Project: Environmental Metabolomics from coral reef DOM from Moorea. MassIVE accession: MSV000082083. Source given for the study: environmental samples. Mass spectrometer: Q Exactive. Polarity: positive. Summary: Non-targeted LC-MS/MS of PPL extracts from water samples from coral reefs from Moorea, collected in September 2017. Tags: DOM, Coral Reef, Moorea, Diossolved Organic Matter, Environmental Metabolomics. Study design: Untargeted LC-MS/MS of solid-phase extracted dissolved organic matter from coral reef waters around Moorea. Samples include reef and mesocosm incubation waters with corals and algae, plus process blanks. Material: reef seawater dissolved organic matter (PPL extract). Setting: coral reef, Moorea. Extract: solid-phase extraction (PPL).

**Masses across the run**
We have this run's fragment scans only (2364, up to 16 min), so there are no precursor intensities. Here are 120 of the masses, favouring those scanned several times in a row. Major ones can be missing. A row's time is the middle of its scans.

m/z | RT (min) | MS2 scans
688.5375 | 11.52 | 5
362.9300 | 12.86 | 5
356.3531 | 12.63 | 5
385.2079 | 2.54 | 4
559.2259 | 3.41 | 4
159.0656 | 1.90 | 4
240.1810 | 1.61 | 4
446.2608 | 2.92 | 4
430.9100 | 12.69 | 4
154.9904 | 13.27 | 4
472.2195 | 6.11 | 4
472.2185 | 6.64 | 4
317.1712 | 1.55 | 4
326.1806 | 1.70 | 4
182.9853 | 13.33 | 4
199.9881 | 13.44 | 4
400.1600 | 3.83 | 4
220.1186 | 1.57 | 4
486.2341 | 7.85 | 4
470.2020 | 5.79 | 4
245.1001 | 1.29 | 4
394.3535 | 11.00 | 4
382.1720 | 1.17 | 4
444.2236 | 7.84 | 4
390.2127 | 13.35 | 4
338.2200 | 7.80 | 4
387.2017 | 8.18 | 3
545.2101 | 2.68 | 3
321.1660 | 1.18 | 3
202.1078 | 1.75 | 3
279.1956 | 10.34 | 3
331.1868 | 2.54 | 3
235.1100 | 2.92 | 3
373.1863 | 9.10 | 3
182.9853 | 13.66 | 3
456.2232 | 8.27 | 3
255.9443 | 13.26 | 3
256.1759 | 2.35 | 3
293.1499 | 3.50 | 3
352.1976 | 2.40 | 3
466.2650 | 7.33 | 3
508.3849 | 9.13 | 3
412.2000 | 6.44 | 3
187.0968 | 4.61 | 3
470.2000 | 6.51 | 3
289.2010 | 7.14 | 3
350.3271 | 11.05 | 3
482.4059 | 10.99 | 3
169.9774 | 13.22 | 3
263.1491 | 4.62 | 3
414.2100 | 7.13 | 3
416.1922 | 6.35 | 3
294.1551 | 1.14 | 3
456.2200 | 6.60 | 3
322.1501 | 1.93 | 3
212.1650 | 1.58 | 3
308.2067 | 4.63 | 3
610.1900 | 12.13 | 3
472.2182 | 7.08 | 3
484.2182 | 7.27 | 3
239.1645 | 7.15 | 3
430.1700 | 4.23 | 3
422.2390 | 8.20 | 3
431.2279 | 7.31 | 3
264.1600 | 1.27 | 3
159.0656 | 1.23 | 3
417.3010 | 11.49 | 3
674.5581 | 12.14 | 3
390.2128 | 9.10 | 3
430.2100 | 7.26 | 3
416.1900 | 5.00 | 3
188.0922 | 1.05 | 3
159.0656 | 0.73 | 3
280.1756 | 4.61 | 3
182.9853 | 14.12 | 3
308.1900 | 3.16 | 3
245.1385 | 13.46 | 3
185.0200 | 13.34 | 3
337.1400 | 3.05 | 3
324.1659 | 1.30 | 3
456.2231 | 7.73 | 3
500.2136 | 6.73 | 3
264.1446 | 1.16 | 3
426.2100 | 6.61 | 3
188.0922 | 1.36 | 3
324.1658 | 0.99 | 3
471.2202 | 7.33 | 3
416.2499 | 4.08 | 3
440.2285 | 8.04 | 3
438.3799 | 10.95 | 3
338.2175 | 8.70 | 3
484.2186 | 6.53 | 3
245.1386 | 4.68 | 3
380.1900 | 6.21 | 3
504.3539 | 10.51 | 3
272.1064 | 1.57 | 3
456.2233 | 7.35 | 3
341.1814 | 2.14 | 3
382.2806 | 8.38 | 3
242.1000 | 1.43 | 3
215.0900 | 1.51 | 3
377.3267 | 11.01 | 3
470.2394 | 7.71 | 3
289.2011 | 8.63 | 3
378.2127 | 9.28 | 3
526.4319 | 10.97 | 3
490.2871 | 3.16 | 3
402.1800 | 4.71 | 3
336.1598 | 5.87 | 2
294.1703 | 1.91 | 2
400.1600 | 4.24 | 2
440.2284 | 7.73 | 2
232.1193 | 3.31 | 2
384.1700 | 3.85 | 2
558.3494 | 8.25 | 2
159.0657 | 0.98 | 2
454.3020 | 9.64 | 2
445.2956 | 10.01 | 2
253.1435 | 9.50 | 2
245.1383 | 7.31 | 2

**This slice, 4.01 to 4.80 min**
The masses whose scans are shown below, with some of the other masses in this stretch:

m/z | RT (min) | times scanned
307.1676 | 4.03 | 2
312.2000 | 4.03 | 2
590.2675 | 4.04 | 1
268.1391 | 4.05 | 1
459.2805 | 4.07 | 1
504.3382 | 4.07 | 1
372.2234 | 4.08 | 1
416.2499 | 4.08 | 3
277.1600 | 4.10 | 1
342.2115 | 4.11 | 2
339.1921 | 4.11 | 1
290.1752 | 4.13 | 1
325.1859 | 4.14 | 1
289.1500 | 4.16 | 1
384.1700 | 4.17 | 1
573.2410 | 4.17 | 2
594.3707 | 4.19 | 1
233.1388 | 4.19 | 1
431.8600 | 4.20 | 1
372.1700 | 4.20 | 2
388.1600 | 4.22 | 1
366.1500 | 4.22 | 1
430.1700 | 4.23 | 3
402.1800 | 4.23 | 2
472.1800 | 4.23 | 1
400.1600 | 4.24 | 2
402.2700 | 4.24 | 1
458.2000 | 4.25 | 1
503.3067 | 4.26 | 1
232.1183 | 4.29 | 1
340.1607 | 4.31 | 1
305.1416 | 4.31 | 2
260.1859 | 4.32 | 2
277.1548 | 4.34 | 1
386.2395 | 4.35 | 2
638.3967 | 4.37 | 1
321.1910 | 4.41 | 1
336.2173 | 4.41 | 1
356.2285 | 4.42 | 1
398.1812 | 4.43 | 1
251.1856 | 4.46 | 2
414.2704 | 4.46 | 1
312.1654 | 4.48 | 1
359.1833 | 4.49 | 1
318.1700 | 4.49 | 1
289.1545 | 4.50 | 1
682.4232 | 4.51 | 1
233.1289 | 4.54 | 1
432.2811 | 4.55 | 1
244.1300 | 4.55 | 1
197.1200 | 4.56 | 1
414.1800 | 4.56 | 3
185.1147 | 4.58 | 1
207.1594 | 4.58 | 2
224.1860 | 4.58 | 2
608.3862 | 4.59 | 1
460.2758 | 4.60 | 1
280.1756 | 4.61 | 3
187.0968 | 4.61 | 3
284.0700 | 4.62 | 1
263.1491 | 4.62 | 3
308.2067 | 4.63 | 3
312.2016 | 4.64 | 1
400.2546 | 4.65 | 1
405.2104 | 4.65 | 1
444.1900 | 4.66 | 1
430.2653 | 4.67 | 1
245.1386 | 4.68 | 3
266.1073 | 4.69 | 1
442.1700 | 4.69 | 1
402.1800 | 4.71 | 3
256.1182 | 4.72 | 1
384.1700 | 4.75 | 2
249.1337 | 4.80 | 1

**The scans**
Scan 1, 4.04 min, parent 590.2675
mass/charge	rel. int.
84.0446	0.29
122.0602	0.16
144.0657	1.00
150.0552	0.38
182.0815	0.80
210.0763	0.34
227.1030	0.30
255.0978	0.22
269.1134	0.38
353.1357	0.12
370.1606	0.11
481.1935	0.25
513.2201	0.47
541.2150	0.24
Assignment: Best ion formula, uncertain: C24H40N5O12+. Another ion of the same compound would help confirm this.
Fragment ions:
  541.2150: C23H33N4O11+
  513.2201: C22H33N4O10+ (C2H7NO2 lost)
  481.1935: C21H29N4O9+
  370.1606: C16H24N3O7+
  353.1357: C16H21N2O7+
  269.1134: C12H17N2O5+
  255.0978: C11H15N2O5+
  227.1030: C10H15N2O4+
  210.0763: C10H12NO4+
  182.0815: C9H12NO3+
  150.0552: C8H8NO2+
  144.0657: C6H10NO3+
  122.0602: C7H8NO+
  84.0446: C4H6NO+

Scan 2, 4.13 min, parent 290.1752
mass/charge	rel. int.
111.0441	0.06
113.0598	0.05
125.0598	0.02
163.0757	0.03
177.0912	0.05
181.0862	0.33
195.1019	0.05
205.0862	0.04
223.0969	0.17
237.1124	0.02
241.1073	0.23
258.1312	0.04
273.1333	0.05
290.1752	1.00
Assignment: Best ion formula, uncertain: C17H24NO3+.
Fragment ions:
  290.1752: C17H24NO3+ (precursor)
  205.0862: C12H13O3+ (C5H11N lost)
  195.1019: C11H15O3+ (C6H9N lost)
  181.0862: C10H13O3+
  177.0912: C11H13O2+
  163.0757: C10H11O2+
  125.0598: C7H9O2+
  113.0598: C6H9O2+
  111.0441: C6H7O2+

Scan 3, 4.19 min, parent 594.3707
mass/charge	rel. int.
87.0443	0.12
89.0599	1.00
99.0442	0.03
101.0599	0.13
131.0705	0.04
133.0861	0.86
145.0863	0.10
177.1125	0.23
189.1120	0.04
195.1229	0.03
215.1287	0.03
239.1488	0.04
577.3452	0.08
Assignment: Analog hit: dodecaethylene glycol | OCCOCCOCCOCCOCCOCCOCCOCCOCCOCCOCCOCCO | [M+NH4]+ | delta +30.0106 | +CH2O. 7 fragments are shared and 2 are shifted. Ion C25H56NO14+, neutral C25H52O14. The link is tentative.
Fragment ions:
  577.3452: C25H53O14+ (NH3 lost)
  177.1125: C8H17O4+
  133.0861: C6H13O3+
  131.0705: C6H11O3+
  89.0599: C4H9O2+
  87.0443: C4H7O2+

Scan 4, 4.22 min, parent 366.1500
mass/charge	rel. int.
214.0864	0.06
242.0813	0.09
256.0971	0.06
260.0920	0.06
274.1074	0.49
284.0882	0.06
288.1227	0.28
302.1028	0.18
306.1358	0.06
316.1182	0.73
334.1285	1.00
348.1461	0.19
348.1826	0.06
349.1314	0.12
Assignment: Reads as calcium adduct ion (CaC13H30N2O5S+).

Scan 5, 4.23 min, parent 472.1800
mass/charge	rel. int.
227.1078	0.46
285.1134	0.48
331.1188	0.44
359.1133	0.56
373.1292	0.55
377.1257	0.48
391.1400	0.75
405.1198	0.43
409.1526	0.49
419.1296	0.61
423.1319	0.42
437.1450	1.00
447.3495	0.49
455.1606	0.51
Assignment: Composition C21H30NO11+; not identified further.
Fragment ions:
  437.1450: C21H25O10+ (H2O + NH3 lost)
  405.1198: C20H21O9+
  391.1400: C20H23O8+
  373.1292: C20H21O7+
  359.1133: C19H19O7+
  331.1188: C18H19O6+
  227.1078: C15H15O2+

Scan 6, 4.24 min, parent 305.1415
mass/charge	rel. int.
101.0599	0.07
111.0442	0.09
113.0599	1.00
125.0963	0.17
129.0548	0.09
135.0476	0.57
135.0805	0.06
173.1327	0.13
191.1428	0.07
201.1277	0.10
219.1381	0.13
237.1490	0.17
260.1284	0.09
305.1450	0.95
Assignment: Tentative formulas, best first: C14H25O5S+ 0.51. Top candidate: [M+H]+ of C14H24O5S. Under C14H25O5S+: assigned ions: 237.1490 C14H21O3+, 219.1381 C14H19O2+, 201.1277 C14H17O+, 191.1428 C13H19O+, 173.1327 C13H17+, 135.0805 C9H11O+, 135.0476 C5H11O2S+, 129.0548 C6H9O3+, 125.0963 C8H13O+, 113.0599 C6H9O2+, 111.0442 C6H7O2+, 101.0599 C5H9O2+.

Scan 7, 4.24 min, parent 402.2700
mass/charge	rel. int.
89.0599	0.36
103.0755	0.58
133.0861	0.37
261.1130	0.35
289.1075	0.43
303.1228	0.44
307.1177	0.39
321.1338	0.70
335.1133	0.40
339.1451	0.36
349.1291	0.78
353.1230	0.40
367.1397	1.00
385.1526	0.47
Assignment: Composition C17H40NO9+; not identified further. Much of the strong signal is not assigned to this ion.

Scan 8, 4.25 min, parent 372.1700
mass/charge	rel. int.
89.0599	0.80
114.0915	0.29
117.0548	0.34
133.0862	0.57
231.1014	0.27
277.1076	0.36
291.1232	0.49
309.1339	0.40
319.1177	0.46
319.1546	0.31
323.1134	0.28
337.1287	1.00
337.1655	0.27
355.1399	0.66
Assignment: Reads as calcium adduct ion (CaC16H30NO6+).

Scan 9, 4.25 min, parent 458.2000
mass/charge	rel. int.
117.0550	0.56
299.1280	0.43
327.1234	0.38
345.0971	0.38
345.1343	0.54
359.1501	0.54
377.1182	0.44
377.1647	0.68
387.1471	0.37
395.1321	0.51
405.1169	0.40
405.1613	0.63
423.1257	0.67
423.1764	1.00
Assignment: Small ions: 117.0550 C5H9O3+.

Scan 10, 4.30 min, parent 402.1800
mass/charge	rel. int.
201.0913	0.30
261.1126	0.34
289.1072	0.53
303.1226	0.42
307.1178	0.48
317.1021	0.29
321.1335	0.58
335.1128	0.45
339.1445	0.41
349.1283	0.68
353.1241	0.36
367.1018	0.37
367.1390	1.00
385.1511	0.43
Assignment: Reads as calcium adduct ion (CaC17H32NO7+).

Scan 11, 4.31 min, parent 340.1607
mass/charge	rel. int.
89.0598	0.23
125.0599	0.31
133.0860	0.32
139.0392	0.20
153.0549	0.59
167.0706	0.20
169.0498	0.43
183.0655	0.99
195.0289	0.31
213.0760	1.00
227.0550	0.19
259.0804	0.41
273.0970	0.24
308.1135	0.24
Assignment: Best ion formula, uncertain: C13H26NO9+.
Fragment ions:
  273.0970: C12H17O7+
  227.0550: C10H11O6+
  213.0760: C10H13O5+
  183.0655: C9H11O4+
  169.0498: C8H9O4+
  167.0706: C9H11O3+
  153.0549: C8H9O3+
  139.0392: C7H7O3+
  133.0860: C6H13O3+
  125.0599: C7H9O2+
  89.0598: C4H9O2+

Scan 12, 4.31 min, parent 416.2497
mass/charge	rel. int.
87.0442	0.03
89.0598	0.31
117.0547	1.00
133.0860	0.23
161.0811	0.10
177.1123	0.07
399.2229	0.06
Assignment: Tentatively COC(=O)COCCOCCOCCOCCOCCOCCOCCO or a related isomer (C17H34O10, [M+NH4]+).
Fragment ions:
  399.2229: C17H35O10+ (NH3 lost)
  177.1123: C8H17O4+
  161.0811: C7H13O4+
  133.0860: C6H13O3+
  117.0547: C5H9O3+
  89.0598: C4H9O2+
Chance of each structure for C17H34O10 [M+NH4]+:
  COC(=O)COCCOCCOCCOCCOCCOCCOCCO (0.38)
  none of these (0.62)

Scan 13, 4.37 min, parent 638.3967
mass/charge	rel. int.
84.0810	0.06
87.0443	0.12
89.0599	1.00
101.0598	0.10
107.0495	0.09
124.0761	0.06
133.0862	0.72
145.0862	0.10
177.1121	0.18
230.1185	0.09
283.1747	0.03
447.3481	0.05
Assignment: Likely formula C27H56O15 ([M+NH4]+, ion C27H60NO15+). Likely class: Glycerolipids.
Fragment ions:
  230.1185: C14H16NO2+
  177.1121: C8H17O4+
  145.0862: C7H13O3+
  133.0862: C6H13O3+
  107.0495: C7H7O+
  101.0598: C5H9O2+
  89.0599: C4H9O2+
  87.0443: C4H7O2+
Chance of each structure for C27H56O15 [M+NH4]+:
  OCCOCCOCCOCCOCCOCCOCCOCCOCCOCCOCCOCOCCOCCO (0.11)
  OCCOCCOCCOCCOCCOCCOCC(O)COCCOCCOCCOCCOCCOCCO (in silico) (0.10)
  none of these (0.79)

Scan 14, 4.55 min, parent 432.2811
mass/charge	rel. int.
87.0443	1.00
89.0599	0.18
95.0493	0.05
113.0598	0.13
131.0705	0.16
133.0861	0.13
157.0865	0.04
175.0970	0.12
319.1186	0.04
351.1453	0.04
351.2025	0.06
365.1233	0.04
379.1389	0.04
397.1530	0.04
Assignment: [M+NH4]+ of C18H38O10, probably Nonaethylene glycol, OCCOCCOCCOCCOCCOCCOCCOCCOCCO. Likely class: Organooxygen compounds.
Fragment ions:
  351.2025: C16H31O8+
  175.0970: C8H15O4+
  157.0865: C8H13O3+
  133.0861: C6H13O3+ (piece *CCOCCOCCO)
  131.0705: C6H11O3+
  113.0598: C6H9O2+
  95.0493: C6H7O+
  89.0599: C4H9O2+ (piece *CCOCCO)
  87.0443: C4H7O2+
Chance of each structure for C18H38O10 [M+NH4]+:
  Nonaethylene glycol, OCCOCCOCCOCCOCCOCCOCCOCCOCCO (0.77)
  none of these (0.23)

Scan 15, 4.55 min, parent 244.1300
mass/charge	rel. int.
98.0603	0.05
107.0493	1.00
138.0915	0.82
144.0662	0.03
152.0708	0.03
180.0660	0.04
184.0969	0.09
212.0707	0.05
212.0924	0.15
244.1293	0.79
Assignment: Tentative formulas, best first: C10H18N3O4+ 0.12. Small ions: 138.0915 C8H12NO+, 107.0493 C7H7O+.

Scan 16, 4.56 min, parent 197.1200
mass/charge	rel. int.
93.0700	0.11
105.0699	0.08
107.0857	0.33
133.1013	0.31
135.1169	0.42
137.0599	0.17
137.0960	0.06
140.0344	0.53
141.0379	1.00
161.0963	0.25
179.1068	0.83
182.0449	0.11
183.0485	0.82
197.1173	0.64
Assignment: Likely formula C11H16O3 ([M+H]+, ion C11H17O3+).

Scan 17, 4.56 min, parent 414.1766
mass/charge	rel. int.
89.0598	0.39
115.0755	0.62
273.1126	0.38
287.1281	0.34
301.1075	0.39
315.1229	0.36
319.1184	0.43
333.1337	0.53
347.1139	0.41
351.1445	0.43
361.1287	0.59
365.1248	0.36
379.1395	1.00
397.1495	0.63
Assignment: Composition C19H28NO9+; not identified further. This scan alone may not settle the call.
Fragment ions:
  397.1495: C19H25O9+ (NH3 lost)
  379.1395: C19H23O8+ (H2O + NH3 lost)
  365.1248: C18H21O8+
  361.1287: C19H21O7+ (2 H2O + NH3 lost)
  351.1445: C18H23O7+ (CH5NO2 lost)
  347.1139: C18H19O7+
  333.1337: C18H21O6+
  319.1184: C17H19O6+
  315.1229: C18H19O5+
  301.1075: C17H17O5+
  287.1281: C17H19O4+
  273.1126: C16H17O4+
  115.0755: C6H11O2+
  89.0598: C4H9O2+

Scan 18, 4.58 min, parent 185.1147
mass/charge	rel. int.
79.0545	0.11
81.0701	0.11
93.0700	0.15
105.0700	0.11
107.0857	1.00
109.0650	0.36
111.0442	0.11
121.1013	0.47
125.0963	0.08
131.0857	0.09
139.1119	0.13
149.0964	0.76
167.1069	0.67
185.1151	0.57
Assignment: Composition C8H18NaO3+; not identified further. Another ion of the same compound would help confirm this.

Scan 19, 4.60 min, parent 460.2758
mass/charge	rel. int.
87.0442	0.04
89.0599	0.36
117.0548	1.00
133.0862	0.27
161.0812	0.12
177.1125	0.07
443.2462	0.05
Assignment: [M+NH4]+ of C19H38O11, probably COC(=O)COCCOCCOCCOCCOCCOCCOCCOCCO. Likely class: Carboxylic acids and derivatives.
Fragment ions:
  177.1125: C8H17O4+ (piece *CCOCCOCCOCCO)
  161.0812: C7H13O4+
  133.0862: C6H13O3+ (piece *CCOCCOCCO)
  117.0548: C5H9O3+
  89.0599: C4H9O2+ (piece *CCOCCO)
Chance of each structure for C19H38O11 [M+NH4]+:
  COC(=O)COCCOCCOCCOCCOCCOCCOCCOCCO (0.73)
  O=C(O)CCOCCOCCOCCOCCOCCOCCOCCOCCO (0.05)
  none of these (0.22)

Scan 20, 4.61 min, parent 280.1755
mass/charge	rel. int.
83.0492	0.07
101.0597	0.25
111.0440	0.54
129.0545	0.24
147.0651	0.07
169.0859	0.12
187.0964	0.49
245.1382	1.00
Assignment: Composition C12H26NO6+; not identified further. Likely class: Fatty Acyls.
Fragment ions:
  245.1382: C12H21O5+ (H2O + NH3 lost)
  187.0964: C9H15O4+
  169.0859: C9H13O3+
  147.0651: C6H11O4+
  129.0545: C6H9O3+
  111.0440: C6H7O2+
  101.0597: C5H9O2+
  83.0492: C5H7O+

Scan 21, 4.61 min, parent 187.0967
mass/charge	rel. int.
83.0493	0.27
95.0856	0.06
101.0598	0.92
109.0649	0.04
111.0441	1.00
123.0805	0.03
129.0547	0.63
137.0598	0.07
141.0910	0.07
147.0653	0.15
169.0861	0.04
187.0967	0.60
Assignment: Composition C9H15O4+; not identified further.
Fragment ions:
  187.0967: C9H15O4+ (precursor)
  169.0861: C9H13O3+ (H2O lost)
  147.0653: C6H11O4+ (C3H4 lost)
  141.0910: C8H13O2+ (CH2O2 lost)
  137.0598: C8H9O2+
  129.0547: C6H9O3+ (C3H6O lost)
  111.0441: C6H7O2+ (C3H8O2 lost)
  101.0598: C5H9O2+ (C4H6O2 lost)
  95.0856: C7H11+ (C2H4O4 lost)
  83.0493: C5H7O+

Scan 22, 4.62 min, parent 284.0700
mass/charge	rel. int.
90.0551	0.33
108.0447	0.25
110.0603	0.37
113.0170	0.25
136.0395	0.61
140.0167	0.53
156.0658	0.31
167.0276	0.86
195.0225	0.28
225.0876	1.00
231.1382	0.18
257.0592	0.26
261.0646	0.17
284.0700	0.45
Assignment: Likely formula C11H13N3O4S ([M+H]+, ion C11H14N3O4S+). Likely class: Carboxylic acids and derivatives.
Fragment ions:
  284.0700: C11H14N3O4S+ (precursor)
  257.0592: C10H13N2O4S+ (HCN lost)
  225.0876: C10H13N2O4+ (CHNS lost)
  195.0225: C8H7N2O2S+ (C3H7NO2 lost)
  167.0276: C7H7N2OS+
  156.0658: C7H10NO3+
  140.0167: C6H6NOS+
  136.0395: C7H6NO2+
  113.0170: C4H5N2S+
  110.0603: C6H8NO+
  108.0447: C6H6NO+
  90.0551: C3H8NO2+

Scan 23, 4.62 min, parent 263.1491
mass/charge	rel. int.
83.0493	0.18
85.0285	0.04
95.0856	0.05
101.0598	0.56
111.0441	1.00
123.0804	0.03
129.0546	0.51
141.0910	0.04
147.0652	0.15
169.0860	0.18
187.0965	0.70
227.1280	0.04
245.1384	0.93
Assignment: Composition C12H23O6+; not identified further.
Fragment ions:
  245.1384: C12H21O5+ (H2O lost)
  187.0965: C9H15O4+ (C3H8O2 lost)
  169.0860: C9H13O3+
  147.0652: C6H11O4+
  141.0910: C8H13O2+
  129.0546: C6H9O3+
  111.0441: C6H7O2+
  101.0598: C5H9O2+
  95.0856: C7H11+
  83.0493: C5H7O+

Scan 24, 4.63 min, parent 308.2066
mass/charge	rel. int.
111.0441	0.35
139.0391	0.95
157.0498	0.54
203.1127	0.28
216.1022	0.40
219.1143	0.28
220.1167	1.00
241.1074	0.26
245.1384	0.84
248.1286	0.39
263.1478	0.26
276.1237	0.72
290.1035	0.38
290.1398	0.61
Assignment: Losses from the precursor: C2H7N to 263.1478.

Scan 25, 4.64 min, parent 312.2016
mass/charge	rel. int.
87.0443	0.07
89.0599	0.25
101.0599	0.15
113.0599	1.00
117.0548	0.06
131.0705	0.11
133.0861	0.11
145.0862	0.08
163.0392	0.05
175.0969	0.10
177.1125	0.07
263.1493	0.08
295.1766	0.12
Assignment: Best ion formula, uncertain: C13H30NO7+. This scan alone may not settle the call.
Fragment ions:
  295.1766: C13H27O7+ (NH3 lost)
  263.1493: C12H23O6+
  177.1125: C8H17O4+
  145.0862: C7H13O3+
  133.0861: C6H13O3+
  131.0705: C6H11O3+
  117.0548: C5H9O3+
  113.0599: C6H9O2+
  101.0599: C5H9O2+
  89.0599: C4H9O2+
  87.0443: C4H7O2+

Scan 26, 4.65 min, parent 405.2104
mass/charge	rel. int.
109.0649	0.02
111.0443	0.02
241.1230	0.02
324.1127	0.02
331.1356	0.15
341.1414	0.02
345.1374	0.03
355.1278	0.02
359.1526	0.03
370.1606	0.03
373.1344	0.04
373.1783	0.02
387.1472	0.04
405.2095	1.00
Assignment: Small ions: 111.0443 C6H7O2+, 109.0649 C7H9O+.

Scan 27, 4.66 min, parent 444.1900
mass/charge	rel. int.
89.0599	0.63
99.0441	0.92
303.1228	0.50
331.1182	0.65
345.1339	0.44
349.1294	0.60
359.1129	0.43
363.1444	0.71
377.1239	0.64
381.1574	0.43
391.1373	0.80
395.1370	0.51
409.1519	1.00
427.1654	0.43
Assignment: Losses from the precursor: H2O + NH3 to 409.1519. Small ions: 99.0441 C5H7O2+, 89.0599 C4H9O2+. Commonly read as 89.0599 (polyethylene glycol unit), though other structures fit.

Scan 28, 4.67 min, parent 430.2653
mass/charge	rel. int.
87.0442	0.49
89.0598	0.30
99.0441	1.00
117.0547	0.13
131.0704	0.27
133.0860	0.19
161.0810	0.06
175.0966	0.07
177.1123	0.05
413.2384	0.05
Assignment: Tentatively COC(=O)CCOCCOCCOCCOCCOCCOCCOCCO or a related isomer (C18H36O10, [M+NH4]+).
Fragment ions:
  413.2384: C18H37O10+ (NH3 lost)
  177.1123: C8H17O4+
  175.0966: C8H15O4+
  161.0810: C7H13O4+
  133.0860: C6H13O3+
  131.0704: C6H11O3+
  117.0547: C5H9O3+
  99.0441: C5H7O2+
  89.0598: C4H9O2+
  87.0442: C4H7O2+
Chance of each structure for C18H36O10 [M+NH4]+:
  COC(=O)CCOCCOCCOCCOCCOCCOCCOCCO (0.27)
  none of these (0.73)

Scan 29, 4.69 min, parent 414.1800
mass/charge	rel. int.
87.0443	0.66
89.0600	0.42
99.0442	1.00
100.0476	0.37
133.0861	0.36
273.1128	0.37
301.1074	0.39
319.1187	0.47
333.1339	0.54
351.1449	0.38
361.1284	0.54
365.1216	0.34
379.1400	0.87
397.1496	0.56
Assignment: Likely metal adduct ion. This scan alone may not settle the call.

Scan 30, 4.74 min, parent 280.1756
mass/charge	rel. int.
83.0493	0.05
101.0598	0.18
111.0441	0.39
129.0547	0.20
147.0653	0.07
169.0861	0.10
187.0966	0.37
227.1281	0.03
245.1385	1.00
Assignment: Composition C12H26NO6+; not identified further. Likely class: Fatty Acyls.
Fragment ions:
  245.1385: C12H21O5+ (H2O + NH3 lost)
  187.0966: C9H15O4+
  169.0861: C9H13O3+
  147.0653: C6H11O4+
  129.0547: C6H9O3+
  111.0441: C6H7O2+
  101.0598: C5H9O2+
  83.0493: C5H7O+

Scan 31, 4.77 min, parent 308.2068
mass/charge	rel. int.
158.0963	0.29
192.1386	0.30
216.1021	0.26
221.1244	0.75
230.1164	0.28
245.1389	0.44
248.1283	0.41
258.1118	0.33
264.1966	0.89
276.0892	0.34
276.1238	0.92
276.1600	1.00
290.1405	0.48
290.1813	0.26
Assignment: No annotation.

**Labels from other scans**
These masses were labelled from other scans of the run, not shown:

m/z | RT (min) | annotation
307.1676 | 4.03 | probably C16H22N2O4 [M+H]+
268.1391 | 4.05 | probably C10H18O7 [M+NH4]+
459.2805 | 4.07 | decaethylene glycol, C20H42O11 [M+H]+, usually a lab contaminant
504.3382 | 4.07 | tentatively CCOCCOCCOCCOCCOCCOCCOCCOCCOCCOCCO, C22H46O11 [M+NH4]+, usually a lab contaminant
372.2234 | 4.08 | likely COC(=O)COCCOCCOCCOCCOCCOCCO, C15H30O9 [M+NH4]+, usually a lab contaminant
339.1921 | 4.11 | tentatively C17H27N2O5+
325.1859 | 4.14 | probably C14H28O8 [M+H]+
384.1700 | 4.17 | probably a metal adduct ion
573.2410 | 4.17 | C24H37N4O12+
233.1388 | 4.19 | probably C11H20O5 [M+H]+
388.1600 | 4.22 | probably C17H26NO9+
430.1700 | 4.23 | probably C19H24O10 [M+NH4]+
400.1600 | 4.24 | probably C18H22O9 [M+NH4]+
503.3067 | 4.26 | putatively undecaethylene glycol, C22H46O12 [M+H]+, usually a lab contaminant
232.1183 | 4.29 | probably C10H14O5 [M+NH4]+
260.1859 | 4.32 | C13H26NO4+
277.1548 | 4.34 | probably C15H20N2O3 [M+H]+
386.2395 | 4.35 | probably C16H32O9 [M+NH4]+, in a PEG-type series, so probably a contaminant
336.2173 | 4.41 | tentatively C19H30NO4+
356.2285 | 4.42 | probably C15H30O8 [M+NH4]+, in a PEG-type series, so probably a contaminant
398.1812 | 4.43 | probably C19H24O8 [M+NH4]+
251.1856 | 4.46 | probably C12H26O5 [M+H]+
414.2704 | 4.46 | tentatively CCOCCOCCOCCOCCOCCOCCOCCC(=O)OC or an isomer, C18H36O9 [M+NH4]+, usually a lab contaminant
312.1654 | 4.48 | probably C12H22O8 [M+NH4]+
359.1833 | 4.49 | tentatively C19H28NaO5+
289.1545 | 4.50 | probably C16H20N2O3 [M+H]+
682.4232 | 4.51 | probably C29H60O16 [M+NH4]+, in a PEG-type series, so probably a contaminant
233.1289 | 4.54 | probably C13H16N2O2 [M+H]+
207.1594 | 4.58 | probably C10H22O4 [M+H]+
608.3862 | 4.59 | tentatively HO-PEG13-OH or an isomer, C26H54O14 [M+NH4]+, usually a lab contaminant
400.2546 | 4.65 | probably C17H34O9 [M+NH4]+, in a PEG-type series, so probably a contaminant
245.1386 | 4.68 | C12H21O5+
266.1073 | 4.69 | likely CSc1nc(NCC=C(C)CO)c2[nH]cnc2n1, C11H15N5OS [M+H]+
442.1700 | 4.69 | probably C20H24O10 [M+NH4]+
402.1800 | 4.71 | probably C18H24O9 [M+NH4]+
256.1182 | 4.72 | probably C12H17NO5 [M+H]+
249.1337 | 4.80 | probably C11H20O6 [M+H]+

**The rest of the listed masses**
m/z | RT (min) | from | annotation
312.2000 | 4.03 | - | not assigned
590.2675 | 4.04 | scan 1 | tentatively C24H40N5O12+
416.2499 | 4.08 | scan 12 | tentatively COC(=O)COCCOCCOCCOCCOCCOCCOCCO or an isomer, C17H34O10 [M+NH4]+, usually a lab contaminant
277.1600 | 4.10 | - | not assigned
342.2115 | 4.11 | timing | probably [M+NH4]+ of the molecule that gives 325.1859 (C14H28O8)
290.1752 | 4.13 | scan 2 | tentatively C17H24NO3+
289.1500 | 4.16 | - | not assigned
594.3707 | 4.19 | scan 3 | probably C25H52O14 [M+NH4]+, in a PEG-type series, so probably a contaminant
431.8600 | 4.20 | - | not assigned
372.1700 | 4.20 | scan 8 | probably a calcium adduct ion
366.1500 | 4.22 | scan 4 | probably a calcium adduct ion
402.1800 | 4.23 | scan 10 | probably a calcium adduct ion
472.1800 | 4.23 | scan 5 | C21H30NO11+
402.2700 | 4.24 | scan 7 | probably C17H40NO9+ (the spectrum may be mixed)
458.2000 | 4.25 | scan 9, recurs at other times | not assigned (perhaps background, or a peak's tail)
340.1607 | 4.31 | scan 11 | tentatively C13H26NO9+
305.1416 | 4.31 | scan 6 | not assigned
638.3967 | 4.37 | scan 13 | probably C27H56O15 [M+NH4]+, in a PEG-type series, so probably a contaminant
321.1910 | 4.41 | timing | probably [M+H-H2O]+ of the molecule that gives 356.2285 (C15H30O8), in a PEG-type series, so probably a contaminant
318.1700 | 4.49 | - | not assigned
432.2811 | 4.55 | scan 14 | likely Nonaethylene glycol, C18H38O10 [M+NH4]+, usually a lab contaminant
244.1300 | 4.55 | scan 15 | not assigned
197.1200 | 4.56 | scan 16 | probably C11H16O3 [M+H]+
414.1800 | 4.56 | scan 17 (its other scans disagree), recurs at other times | probably C19H28NO9+ (perhaps background, or a peak's tail)
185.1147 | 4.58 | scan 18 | probably C8H18NaO3+
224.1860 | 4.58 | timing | probably [M+NH4]+ of the molecule that gives 207.1594 (C10H22O4)
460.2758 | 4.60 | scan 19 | likely COC(=O)COCCOCCOCCOCCOCCOCCOCCOCCO, C19H38O11 [M+NH4]+, usually a lab contaminant
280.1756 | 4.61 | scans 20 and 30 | C12H26NO6+
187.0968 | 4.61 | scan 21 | C9H15O4+
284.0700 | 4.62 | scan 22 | probably C11H13N3O4S [M+H]+
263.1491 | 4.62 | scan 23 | C12H23O6+
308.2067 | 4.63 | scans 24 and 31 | not assigned
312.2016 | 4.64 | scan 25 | tentatively C13H30NO7+, in a PEG-type series, so probably a contaminant
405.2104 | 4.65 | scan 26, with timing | probably [M+Na]+ of the molecule that gives 400.2546 (C17H34O9), in a PEG-type series, so probably a contaminant
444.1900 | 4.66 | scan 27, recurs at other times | not assigned (perhaps background, or a peak's tail)
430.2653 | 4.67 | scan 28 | tentatively COC(=O)CCOCCOCCOCCOCCOCCOCCOCCO or an isomer, C18H36O10 [M+NH4]+, usually a lab contaminant
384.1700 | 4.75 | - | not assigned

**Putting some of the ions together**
- At 4.14 min, 2 masses probably come from one molecule, C14H28O8: 325.1859 [M+H]+ and 342.2115 [M+NH4]+.
- At 4.42 min, 2 masses probably come from one molecule, C15H30O8, in a PEG-type series, so probably a contaminant: 356.2285 [M+NH4]+ and 321.1910 [M+H-H2O]+.
- At 4.58 min, 2 masses probably come from one molecule, C10H22O4: 207.1594 [M+H]+ and 224.1860 [M+NH4]+.
- At 4.65 min, 2 masses probably come from one molecule, C17H34O9, in a PEG-type series, so probably a contaminant: 400.2546 [M+NH4]+ and 405.2104 [M+Na]+.